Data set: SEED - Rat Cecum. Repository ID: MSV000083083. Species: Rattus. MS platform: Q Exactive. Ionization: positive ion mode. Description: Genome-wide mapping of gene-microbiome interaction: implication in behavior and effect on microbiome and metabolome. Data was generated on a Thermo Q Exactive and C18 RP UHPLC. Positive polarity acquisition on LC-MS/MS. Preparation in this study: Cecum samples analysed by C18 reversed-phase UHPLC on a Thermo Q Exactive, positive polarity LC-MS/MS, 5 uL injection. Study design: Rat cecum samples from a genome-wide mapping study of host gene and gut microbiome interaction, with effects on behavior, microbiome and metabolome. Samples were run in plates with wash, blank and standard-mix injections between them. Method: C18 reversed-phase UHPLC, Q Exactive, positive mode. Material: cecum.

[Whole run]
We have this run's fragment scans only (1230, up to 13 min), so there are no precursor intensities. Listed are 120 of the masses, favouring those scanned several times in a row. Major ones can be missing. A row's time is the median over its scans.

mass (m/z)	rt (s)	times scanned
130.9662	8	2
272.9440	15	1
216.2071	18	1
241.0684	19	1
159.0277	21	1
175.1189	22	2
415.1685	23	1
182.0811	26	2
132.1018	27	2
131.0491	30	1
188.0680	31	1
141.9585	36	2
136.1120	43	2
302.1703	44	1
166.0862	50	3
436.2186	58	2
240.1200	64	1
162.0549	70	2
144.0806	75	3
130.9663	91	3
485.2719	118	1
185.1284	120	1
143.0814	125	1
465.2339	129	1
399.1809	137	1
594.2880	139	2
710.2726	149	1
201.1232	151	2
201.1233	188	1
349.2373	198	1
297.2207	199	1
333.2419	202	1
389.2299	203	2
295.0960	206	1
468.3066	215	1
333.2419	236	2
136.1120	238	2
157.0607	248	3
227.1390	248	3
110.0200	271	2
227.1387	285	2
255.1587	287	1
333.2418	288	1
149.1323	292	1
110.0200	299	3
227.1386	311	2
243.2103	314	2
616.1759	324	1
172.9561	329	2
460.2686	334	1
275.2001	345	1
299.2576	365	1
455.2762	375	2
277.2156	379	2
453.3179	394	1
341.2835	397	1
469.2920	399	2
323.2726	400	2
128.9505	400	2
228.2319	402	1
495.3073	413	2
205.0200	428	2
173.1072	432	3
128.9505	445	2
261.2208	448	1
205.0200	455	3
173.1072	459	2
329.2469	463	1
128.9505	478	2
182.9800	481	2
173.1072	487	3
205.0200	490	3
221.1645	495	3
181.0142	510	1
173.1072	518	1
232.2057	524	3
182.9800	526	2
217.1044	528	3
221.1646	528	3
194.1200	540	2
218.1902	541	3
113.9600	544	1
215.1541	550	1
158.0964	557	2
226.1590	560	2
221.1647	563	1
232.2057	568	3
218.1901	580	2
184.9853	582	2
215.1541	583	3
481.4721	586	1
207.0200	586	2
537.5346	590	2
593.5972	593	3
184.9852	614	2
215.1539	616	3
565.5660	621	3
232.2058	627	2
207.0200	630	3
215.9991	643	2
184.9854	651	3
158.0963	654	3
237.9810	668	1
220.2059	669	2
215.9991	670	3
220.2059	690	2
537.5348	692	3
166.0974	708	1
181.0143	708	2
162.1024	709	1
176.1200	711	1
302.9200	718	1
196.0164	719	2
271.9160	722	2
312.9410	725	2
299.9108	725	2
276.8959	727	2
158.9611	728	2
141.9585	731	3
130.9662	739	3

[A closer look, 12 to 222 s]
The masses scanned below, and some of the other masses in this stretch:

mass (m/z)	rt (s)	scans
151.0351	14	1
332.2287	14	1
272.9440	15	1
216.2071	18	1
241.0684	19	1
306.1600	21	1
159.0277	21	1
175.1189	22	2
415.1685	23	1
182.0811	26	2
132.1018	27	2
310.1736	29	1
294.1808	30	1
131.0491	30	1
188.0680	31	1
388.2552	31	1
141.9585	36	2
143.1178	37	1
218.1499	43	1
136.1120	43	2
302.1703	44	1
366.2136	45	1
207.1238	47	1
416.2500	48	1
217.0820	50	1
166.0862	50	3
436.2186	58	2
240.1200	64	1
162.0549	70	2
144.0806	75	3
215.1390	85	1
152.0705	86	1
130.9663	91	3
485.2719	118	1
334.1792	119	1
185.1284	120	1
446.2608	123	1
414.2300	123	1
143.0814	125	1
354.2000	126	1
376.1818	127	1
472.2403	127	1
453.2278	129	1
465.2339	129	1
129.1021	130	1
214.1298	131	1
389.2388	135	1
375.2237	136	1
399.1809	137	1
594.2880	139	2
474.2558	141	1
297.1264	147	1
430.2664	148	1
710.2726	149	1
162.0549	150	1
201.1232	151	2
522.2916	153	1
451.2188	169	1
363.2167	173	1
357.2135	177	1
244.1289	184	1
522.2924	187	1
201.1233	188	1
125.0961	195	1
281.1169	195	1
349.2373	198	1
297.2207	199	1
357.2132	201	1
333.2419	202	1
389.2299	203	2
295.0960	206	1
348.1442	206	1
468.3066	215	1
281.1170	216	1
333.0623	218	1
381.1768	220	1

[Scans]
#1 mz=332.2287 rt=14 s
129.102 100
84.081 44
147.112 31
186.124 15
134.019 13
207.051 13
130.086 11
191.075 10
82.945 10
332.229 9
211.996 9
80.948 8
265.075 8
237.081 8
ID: Small ions: 147.112 C6H15N2O2+, 130.086 C6H12NO2+, 129.102 C6H13N2O+, 84.081 C5H10N+. Formula candidates: C14H30N5O4+, score 0.12. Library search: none.

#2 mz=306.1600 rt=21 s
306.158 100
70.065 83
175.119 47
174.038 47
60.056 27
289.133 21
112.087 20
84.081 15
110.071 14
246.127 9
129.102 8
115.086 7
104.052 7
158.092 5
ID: Ion C11H24N5O3S+, likely [M+H]+ of C11H23N5O3S; structure open.
Assigned peaks:
306.158 C11H24N5O3S+ precursor
289.133 C11H21N4O3S+ (NH3 lost)
246.127 C10H20N3O2S+ (CH4N2O lost)
175.119 C6H15N4O2+ (C5H9NOS lost)
158.092 C6H12N3O2+ (C5H12N2OS lost)
129.102 C6H13N2O+ (C5H11N3O2S lost)
115.086 C5H11N2O+ (C6H13N3O2S lost)
112.087 C5H10N3+ (C6H14N2O3S lost)
110.071 C5H8N3+ (C6H16N2O3S lost)
104.052 C4H10NS+
84.081 C5H10N+
70.065 C4H8N+
Ranked candidates for C11H23N5O3S [M+H]+:
Arginylmethionine, CSCCC(NC(=O)C(N)CCCNC(=N)N)C(=O)O (0.41)
methionylarginine, CSCCC(N)C(=O)NC(CCCNC(=N)N)C(=O)O (0.05)
other (0.54)

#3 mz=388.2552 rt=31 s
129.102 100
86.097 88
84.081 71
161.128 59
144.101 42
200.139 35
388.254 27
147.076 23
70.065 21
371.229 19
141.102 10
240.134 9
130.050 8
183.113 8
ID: Ion C17H34N5O5+, likely [M+H]+ of C17H33N5O5; structure open.
Assigned peaks:
388.254 C17H34N5O5+ precursor
371.229 C17H31N4O5+ (NH3 lost)
240.134 C11H18N3O3+ (C6H16N2O2 lost)
200.139 C9H18N3O2+ (C8H16N2O3 lost)
183.113 C9H15N2O2+
161.128 C7H17N2O2+
147.076 C5H11N2O3+
144.101 C7H14NO2+
141.102 C7H13N2O+
130.050 C5H8NO3+
129.102 C6H13N2O+
86.097 C5H12N+
84.081 C5H10N+
70.065 C4H8N+

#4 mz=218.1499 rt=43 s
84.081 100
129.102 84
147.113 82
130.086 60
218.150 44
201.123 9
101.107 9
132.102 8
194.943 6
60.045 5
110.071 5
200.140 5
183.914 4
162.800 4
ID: The ion is C9H20N3O3+. Class: Carboxylic acids and derivatives.
Assigned peaks:
218.150 C9H20N3O3+ precursor
201.123 C9H17N2O3+ (NH3 lost)
200.140 C9H18N3O2+ (H2O lost)
147.113 C6H15N2O2+ (C3H5NO lost)
132.102 C6H14NO2+ (C3H6N2O lost)
130.086 C6H12NO2+ (C3H8N2O lost)
129.102 C6H13N2O+ (C3H7NO2 lost)
110.071 C5H8N3+
101.107 C5H13N2+ (C4H7NO3 lost)
84.081 C5H10N+ (C4H10N2O3 lost)
60.045 C2H6NO+ (C7H14N2O2 lost)

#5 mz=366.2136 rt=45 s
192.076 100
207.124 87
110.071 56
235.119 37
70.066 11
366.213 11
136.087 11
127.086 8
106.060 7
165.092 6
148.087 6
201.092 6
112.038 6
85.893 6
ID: Small ions: 127.086 C6H11N2O+, 70.066 C4H8N+. Formula candidates: C17H28N5O4+, score 0.44. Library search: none.

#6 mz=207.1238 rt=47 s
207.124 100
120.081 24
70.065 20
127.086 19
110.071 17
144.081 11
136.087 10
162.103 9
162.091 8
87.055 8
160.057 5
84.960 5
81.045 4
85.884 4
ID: Ion formula probably C10H15N4O+.
Assigned peaks:
207.124 C10H15N4O+ precursor
162.103 C9H12N3+ (CH3NO lost)
136.087 C7H10N3+ (C3H5NO lost)
127.086 C6H11N2O+ (C4H4N2 lost)
120.081 C8H10N+ (C2H5N3O lost)
110.071 C5H8N3+ (C5H7NO lost)
87.055 C3H7N2O+ (C7H8N2 lost)
81.045 C4H5N2+ (C6H10N2O lost)
70.065 C4H8N+ (C6H7N3O lost)

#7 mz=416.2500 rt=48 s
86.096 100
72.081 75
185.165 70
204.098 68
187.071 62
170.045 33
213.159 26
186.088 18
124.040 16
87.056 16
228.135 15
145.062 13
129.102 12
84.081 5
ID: Ion C18H34N5O6+, likely [M+H]+ of C18H33N5O6; structure open. Class: Polypeptides.
Assigned peaks:
228.135 C10H18N3O3+ (C8H16N2O3 lost)
213.159 C11H21N2O2+
204.098 C7H14N3O4+
187.071 C7H11N2O4+
186.088 C7H12N3O3+
185.165 C10H21N2O+
170.045 C7H8NO4+
129.102 C6H13N2O+
124.040 C6H6NO2+
87.056 C3H7N2O+
86.096 C5H12N+
84.081 C5H10N+
72.081 C4H10N+

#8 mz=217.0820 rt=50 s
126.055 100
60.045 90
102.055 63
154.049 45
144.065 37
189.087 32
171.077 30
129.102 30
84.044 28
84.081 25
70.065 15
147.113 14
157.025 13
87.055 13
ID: The ion is C8H13N2O5+. Possibly formed in the source.
Assigned peaks:
189.087 C7H13N2O4+ (CO lost)
171.077 C7H11N2O3+ (CH2O2 lost)
154.049 C7H8NO3+ (CH5NO2 lost)
144.065 C6H10NO3+ (C2H3NO2 lost)
129.102 C6H13N2O+ (C2O4 lost)
126.055 C6H8NO2+ (C2H5NO3 lost)
102.055 C4H8NO2+ (C4H5NO3 lost)
87.055 C3H7N2O+ (C5H6O4 lost)
84.081 C5H10N+ (C3H3NO5 lost)
84.044 C4H6NO+ (C4H7NO4 lost)
70.065 C4H8N+ (C4H5NO5 lost)
60.045 C2H6NO+ (C6H7NO4 lost)

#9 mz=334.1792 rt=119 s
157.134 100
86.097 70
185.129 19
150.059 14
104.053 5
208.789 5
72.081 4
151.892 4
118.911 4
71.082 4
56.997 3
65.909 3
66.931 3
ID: Ion C14H28N3O4S+, likely [M+H]+ of C14H27N3O4S; structure open. Class: Polypeptides.
Assigned peaks:
185.129 C9H17N2O2+ (C5H11NO2S lost)
157.134 C8H17N2O+ (C6H11NO3S lost)
150.059 C5H12NO2S+ (C9H16N2O2 lost)
104.053 C4H10NS+
86.097 C5H12N+
Ranked candidates for C14H27N3O4S [M+H]+:
Ile-Ala-Met, CCC(C)C(N)C(=O)NC(C)C(=O)NC(CCSC)C(=O)O (0.50)
other (0.50)

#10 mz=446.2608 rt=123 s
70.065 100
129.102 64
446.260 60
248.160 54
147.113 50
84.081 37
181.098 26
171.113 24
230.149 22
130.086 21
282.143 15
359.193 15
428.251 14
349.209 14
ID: Ion C19H36N5O7+, likely [M+H]+ of C19H35N5O7; structure open.
Assigned peaks:
446.260 C19H36N5O7+ precursor
428.251 C19H34N5O6+ (H2O lost)
359.193 C15H27N4O6+ (C4H9NO lost)
282.143 C13H20N3O4+ (C6H16N2O3 lost)
248.160 C10H22N3O4+ (C9H14N2O3 lost)
230.149 C10H20N3O3+
181.098 C9H13N2O2+
171.113 C8H15N2O2+
147.113 C6H15N2O2+
130.086 C6H12NO2+
129.102 C6H13N2O+
84.081 C5H10N+
70.065 C4H8N+
Ranked candidates for C19H35N5O7 [M+H]+:
CC(O)C(NC(=O)C1CCCN1)C(=O)NC(C(=O)NC(CCCCN)C(=O)O)C(C)O (in silico) (0.22)
other (0.78)

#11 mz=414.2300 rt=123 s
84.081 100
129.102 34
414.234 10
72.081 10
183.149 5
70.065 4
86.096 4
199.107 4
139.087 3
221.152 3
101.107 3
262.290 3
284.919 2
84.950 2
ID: Small ions: 129.102 C6H13N2O+, 84.081 C5H10N+, 72.081 C4H10N+. Formula candidates: C24H33ClN3O+, score 0.48. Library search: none.

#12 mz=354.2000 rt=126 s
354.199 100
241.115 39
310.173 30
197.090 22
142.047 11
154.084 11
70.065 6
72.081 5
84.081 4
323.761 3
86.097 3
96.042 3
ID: Ion C15H29N3NaO5+, likely [M+Na]+ of C15H29N3O5; structure open.
Assigned peaks:
354.199 C15H29N3NaO5+ precursor
310.173 C13H25N3NaO4+ (C2H4O lost)
241.115 C9H18N2NaO4+ (C6H11NO lost)
197.090 C7H14N2NaO3+ (C8H15NO2 lost)
154.084 C6H13NNaO2+
142.047 C4H9NNaO3+
96.042 C3H7NNaO+
86.097 C5H12N+
84.081 C5H10N+
72.081 C4H10N+
70.065 C4H8N+

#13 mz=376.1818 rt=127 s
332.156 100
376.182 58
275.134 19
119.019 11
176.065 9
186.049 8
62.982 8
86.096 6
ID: Elutes with scan 12, and together they fit one molecule, C15H29N3O5, as [M+Na]+ there and [M+2Na-H]+ here. Without that clue: Small ions: 86.096 C5H12N+. No formula scored well. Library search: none.

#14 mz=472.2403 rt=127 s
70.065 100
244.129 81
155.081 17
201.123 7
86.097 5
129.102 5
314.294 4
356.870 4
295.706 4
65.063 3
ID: Ion C20H34N5O8+, likely [M+H]+ of C20H33N5O8; structure open. Class: Polypeptides.
Assigned peaks:
244.129 C10H18N3O4+
201.123 C9H17N2O3+
155.081 C7H11N2O2+
129.102 C6H13N2O+
86.097 C5H12N+
70.065 C4H8N+

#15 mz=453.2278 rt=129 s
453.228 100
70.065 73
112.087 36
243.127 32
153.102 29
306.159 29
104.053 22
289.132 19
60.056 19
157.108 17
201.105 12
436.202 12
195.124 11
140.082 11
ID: Tentatively Arg-Met-Phe, CSCCC(NC(=O)C(N)CCCN=C(N)N)C(=O)NC(Cc1ccccc1)C(=O)O or a related isomer (C20H32N6O4S, [M+H]+). Class: Polypeptides.
Assigned peaks:
453.228 C20H33N6O4S+ precursor
436.202 C20H30N5O4S+ (NH3 lost)
243.127 C10H19N4OS+
201.105 C9H17N2OS+
195.124 C9H15N4O+
157.108 C6H13N4O+
153.102 C8H13N2O+
140.082 C6H10N3O+
112.087 C5H10N3+
104.053 C4H10NS+
70.065 C4H8N+

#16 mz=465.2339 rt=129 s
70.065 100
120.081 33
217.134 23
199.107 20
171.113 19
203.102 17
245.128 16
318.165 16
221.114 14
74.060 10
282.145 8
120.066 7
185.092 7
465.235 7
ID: Ion C22H33N4O7+, likely [M+H]+ of C22H32N4O7; structure open. Class: Polypeptides.
Assigned peaks:
465.235 C22H33N4O7+ precursor
318.165 C13H24N3O6+ (C9H9NO lost)
282.145 C13H20N3O4+ (C9H13NO3 lost)
245.128 C14H17N2O2+
221.114 C8H17N2O5+
217.134 C13H17N2O+
203.102 C8H15N2O4+
199.107 C9H15N2O3+
185.092 C8H13N2O3+
171.113 C8H15N2O2+
120.081 C8H10N+
120.066 C4H10NO3+
74.060 C3H8NO+
70.065 C4H8N+
Ranked candidates for C22H32N4O7 [M+H]+:
CC(O)C(NC(=O)C(NC(=O)C1CCCN1C(=O)C(N)Cc1ccccc1)C(C)O)C(=O)O (in silico) (0.20)
other (0.80)

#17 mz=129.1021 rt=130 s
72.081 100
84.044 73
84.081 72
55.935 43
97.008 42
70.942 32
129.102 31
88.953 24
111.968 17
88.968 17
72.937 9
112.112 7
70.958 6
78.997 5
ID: The ion is C6H13N2O+.
Assigned peaks:
129.102 C6H13N2O+ precursor
84.081 C5H10N+ (CH3NO lost)
84.044 C4H6NO+ (C2H7N lost)
72.081 C4H10N+ (C2H3NO lost)

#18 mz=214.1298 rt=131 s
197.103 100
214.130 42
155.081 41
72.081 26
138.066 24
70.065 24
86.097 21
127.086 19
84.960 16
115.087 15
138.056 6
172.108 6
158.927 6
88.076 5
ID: The ion is C8H16N5O2+.
Assigned peaks:
214.130 C8H16N5O2+ precursor
197.103 C8H13N4O2+ (NH3 lost)
172.108 C7H14N3O2+ (CH2N2 lost)
155.081 C7H11N2O2+ (CH5N3 lost)
138.066 C6H8N3O+ (C2H8N2O lost)
127.086 C6H11N2O+ (C2H5N3O lost)
115.087 C5H11N2O+ (C3H5N3O lost)
88.076 C4H10NO+ (C4H6N4O lost)
86.097 C5H12N+ (C3H4N4O2 lost)
72.081 C4H10N+ (C4H6N4O2 lost)
70.065 C4H8N+ (C4H8N4O2 lost)

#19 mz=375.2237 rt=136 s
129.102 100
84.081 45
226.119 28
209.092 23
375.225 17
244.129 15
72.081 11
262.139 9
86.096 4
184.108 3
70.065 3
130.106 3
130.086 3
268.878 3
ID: Ion C16H31N4O6+, likely [M+H]+ of C16H30N4O6; structure open. Class: Polypeptides.
Assigned peaks:
375.225 C16H31N4O6+ precursor
262.139 C10H20N3O5+ (C6H11NO lost)
244.129 C10H18N3O4+ (C6H13NO2 lost)
226.119 C10H16N3O3+ (C6H15NO3 lost)
129.102 C6H13N2O+
84.081 C5H10N+
72.081 C4H10N+
Ranked candidates for C16H30N4O6 [M+H]+:
Asp-Lys-Leu, CC(C)CC(NC(=O)C(CCCCN)NC(=O)C(N)CC(=O)O)C(=O)O (0.07)
Asp-Lys-Ile, CCC(C)C(NC(=O)C(CCCCN)NC(=O)C(N)CC(=O)O)C(=O)O (0.04)
other (0.89)

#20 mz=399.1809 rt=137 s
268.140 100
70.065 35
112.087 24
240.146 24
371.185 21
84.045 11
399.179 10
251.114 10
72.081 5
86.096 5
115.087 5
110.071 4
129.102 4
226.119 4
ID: Losses from the precursor: CO to 371.185. Small ions: 115.087 C5H11N2O+, 112.087 C5H10N3+, 86.096 C5H12N+, 84.045 C4H6NO+, 72.081 C4H10N+, 70.065 C4H8N+. No formula scored well. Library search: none.

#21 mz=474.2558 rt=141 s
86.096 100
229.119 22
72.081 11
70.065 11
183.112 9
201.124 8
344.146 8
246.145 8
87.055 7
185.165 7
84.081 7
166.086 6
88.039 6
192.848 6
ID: Ion C20H36N5O8+, likely [M+H]+ of C20H35N5O8; structure open.
Assigned peaks:
246.145 C10H20N3O4+
201.124 C9H17N2O3+
185.165 C10H21N2O+
183.112 C9H15N2O2+
166.086 C9H12NO2+
88.039 C3H6NO2+
87.055 C3H7N2O+
86.096 C5H12N+
84.081 C5H10N+
72.081 C4H10N+
70.065 C4H8N+

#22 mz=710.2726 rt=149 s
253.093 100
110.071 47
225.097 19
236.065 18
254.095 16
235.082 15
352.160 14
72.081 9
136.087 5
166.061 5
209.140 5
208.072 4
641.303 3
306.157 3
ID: Small ions: 110.071 C5H8N3+, 72.081 C4H10N+. Formula candidates: C27H44N5O17+, score 0.08. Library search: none.

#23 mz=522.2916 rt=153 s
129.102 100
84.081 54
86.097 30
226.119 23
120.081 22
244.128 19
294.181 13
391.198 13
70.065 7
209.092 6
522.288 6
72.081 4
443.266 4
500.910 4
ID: Ion C25H40N5O7+, likely [M+H]+ of C25H39N5O7; structure open. Class: Polypeptides.
Assigned peaks:
522.288 C25H40N5O7+ precursor
443.266 C24H35N4O4+ (CH5NO3 lost)
391.198 C19H27N4O5+ (C6H13NO2 lost)
294.181 C15H24N3O3+
244.128 C10H18N3O4+
226.119 C10H16N3O3+
209.092 C10H13N2O3+
129.102 C6H13N2O+
120.081 C8H10N+
86.097 C5H12N+
84.081 C5H10N+
72.081 C4H10N+
70.065 C4H8N+
Ranked candidates for C25H39N5O7 [M+H]+:
CC(C)CC(NC(=O)C(Cc1ccccc1)NC(=O)C(CCCCN)NC(=O)C(N)CC(=O)O)C(=O)O (in silico) (0.05)
CCC(C)C(NC(=O)C(Cc1ccccc1)NC(=O)C(CCCCN)NC(=O)C(N)CC(=O)O)C(=O)O (in silico) (0.05)
other (0.90)

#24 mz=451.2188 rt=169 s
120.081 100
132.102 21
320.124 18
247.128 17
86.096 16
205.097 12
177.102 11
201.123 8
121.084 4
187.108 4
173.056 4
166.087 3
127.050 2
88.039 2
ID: Ion C21H31N4O7+, likely [M+H]+ of C21H30N4O7; structure open. Class: Polypeptides.
Assigned peaks:
320.124 C15H18N3O5+ (C6H13NO2 lost)
247.128 C10H19N2O5+
205.097 C11H13N2O2+
201.123 C9H17N2O3+
187.108 C8H15N2O3+
177.102 C10H13N2O+
132.102 C6H14NO2+
120.081 C8H10N+
86.096 C5H12N+
Ranked candidates for C21H30N4O7 [M+H]+:
CCC(C)C(NC(=O)C(CC(=O)O)NC(=O)CNC(=O)C(N)Cc1ccccc1)C(=O)O (in silico) (0.12)
CC(C)CC(NC(=O)C(CC(=O)O)NC(=O)CNC(=O)C(N)Cc1ccccc1)C(=O)O (in silico) (0.03)
other (0.85)

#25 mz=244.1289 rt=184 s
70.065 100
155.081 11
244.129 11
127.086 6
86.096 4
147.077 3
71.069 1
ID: The ion is C10H18N3O4+. Class: Carboxylic acids and derivatives.
Assigned peaks:
244.129 C10H18N3O4+ precursor
155.081 C7H11N2O2+ (C3H7NO2 lost)
127.086 C6H11N2O+ (C4H7NO3 lost)
86.096 C5H12N+ (C5H6N2O4 lost)
70.065 C4H8N+ (C6H10N2O4 lost)

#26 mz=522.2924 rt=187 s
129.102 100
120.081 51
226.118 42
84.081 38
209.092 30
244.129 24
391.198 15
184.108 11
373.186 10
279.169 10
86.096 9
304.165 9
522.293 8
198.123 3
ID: Ion C25H40N5O7+, likely [M+H]+ of C25H39N5O7; structure open. Class: Polypeptides.
Assigned peaks:
522.293 C25H40N5O7+ precursor
391.198 C19H27N4O5+ (C6H13NO2 lost)
373.186 C19H25N4O4+ (C6H15NO3 lost)
304.165 C16H22N3O3+
244.129 C10H18N3O4+
226.118 C10H16N3O3+
209.092 C10H13N2O3+
184.108 C8H14N3O2+
129.102 C6H13N2O+
120.081 C8H10N+
86.096 C5H12N+
84.081 C5H10N+
Ranked candidates for C25H39N5O7 [M+H]+:
CC(C)CC(NC(=O)C(Cc1ccccc1)NC(=O)C(CCCCN)NC(=O)C(N)CC(=O)O)C(=O)O (in silico) (0.05)
CCC(C)C(NC(=O)C(Cc1ccccc1)NC(=O)C(CCCCN)NC(=O)C(N)CC(=O)O)C(=O)O (in silico) (0.05)
other (0.90)

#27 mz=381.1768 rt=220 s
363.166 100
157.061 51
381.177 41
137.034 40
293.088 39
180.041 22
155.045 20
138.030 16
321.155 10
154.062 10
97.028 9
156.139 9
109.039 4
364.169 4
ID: Ion C17H25N4O6+, likely [M+H]+ of C17H24N4O6; structure open.
Assigned peaks:
381.177 C17H25N4O6+ precursor
363.166 C17H23N4O5+ (H2O lost)
321.155 C15H21N4O4+ (C2H4O2 lost)
293.088 C12H13N4O5+ (C5H12O lost)
180.041 C7H6N3O3+
157.061 C6H9N2O3+
155.045 C6H7N2O3+
154.062 C6H8N3O2+
138.030 C5H4N3O2+
137.034 C6H5N2O2+
109.039 C5H5N2O+
97.028 C5H5O2+

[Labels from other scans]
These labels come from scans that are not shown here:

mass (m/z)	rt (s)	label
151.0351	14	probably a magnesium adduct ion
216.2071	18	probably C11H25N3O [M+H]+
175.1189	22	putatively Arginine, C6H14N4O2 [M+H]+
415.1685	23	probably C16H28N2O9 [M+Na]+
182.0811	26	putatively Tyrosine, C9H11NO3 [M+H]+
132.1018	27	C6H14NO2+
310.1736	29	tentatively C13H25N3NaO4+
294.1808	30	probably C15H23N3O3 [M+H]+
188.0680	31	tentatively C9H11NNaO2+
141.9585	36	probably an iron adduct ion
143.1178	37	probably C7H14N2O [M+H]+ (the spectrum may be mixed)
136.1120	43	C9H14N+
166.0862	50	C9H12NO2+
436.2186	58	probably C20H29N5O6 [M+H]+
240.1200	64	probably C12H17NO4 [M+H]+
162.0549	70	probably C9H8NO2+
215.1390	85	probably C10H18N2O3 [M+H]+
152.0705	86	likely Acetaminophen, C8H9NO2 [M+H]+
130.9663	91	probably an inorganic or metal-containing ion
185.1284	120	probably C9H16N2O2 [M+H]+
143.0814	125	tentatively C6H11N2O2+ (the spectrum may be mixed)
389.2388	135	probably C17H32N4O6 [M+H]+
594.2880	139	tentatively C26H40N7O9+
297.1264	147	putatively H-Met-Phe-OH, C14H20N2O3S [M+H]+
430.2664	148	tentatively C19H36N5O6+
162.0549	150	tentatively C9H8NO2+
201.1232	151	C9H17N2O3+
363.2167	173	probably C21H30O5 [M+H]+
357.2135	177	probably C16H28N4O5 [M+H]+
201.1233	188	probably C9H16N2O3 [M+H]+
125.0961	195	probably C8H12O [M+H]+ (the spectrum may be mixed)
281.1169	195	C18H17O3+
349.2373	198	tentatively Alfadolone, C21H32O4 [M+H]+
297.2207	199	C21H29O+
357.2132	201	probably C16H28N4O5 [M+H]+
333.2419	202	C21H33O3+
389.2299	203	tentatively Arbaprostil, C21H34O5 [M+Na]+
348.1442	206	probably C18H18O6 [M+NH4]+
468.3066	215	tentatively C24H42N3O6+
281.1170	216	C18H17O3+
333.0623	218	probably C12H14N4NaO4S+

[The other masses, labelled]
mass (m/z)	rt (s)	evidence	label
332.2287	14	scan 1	unassigned
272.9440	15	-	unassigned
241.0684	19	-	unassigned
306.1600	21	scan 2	probably C11H23N5O3S [M+H]+
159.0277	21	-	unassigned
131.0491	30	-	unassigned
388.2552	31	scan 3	probably C17H33N5O5 [M+H]+
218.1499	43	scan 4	C9H20N3O3+
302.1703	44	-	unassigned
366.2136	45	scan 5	unassigned
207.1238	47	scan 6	tentatively C10H15N4O+
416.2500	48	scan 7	probably C18H33N5O6 [M+H]+
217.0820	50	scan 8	C8H13N2O5+
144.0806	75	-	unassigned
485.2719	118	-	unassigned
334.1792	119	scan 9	probably C14H27N3O4S [M+H]+
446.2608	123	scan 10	probably C19H35N5O7 [M+H]+
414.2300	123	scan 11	unassigned
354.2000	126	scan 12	probably C15H29N3O5 [M+Na]+
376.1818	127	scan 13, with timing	probably [M+2Na-H]+ of the molecule that gives 354.2000 (C15H29N3O5)
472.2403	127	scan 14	probably C20H33N5O8 [M+H]+
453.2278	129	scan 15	tentatively Arg-Met-Phe or an isomer, C20H32N6O4S [M+H]+
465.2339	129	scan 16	probably C22H32N4O7 [M+H]+
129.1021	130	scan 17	C6H13N2O+
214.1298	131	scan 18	C8H16N5O2+
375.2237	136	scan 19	probably C16H30N4O6 [M+H]+
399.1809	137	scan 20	unassigned
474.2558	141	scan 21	probably C20H35N5O8 [M+H]+
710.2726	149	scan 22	unassigned
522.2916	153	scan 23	probably C25H39N5O7 [M+H]+
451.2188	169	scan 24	probably C21H30N4O7 [M+H]+
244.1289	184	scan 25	C10H18N3O4+
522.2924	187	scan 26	probably C25H39N5O7 [M+H]+
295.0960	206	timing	probably [M+H-2H2O]+ of the molecule that gives 348.1442 (C18H18O6)
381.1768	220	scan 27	probably C17H24N4O6 [M+H]+

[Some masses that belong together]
- At 126 s, 2 masses probably come from one molecule, C15H29N3O5: 354.2000 [M+Na]+ and 376.1818 [M+2Na-H]+.
- At 206 s, 2 masses probably come from one molecule, C18H18O6: 348.1442 [M+NH4]+ and 295.0960 [M+H-2H2O]+.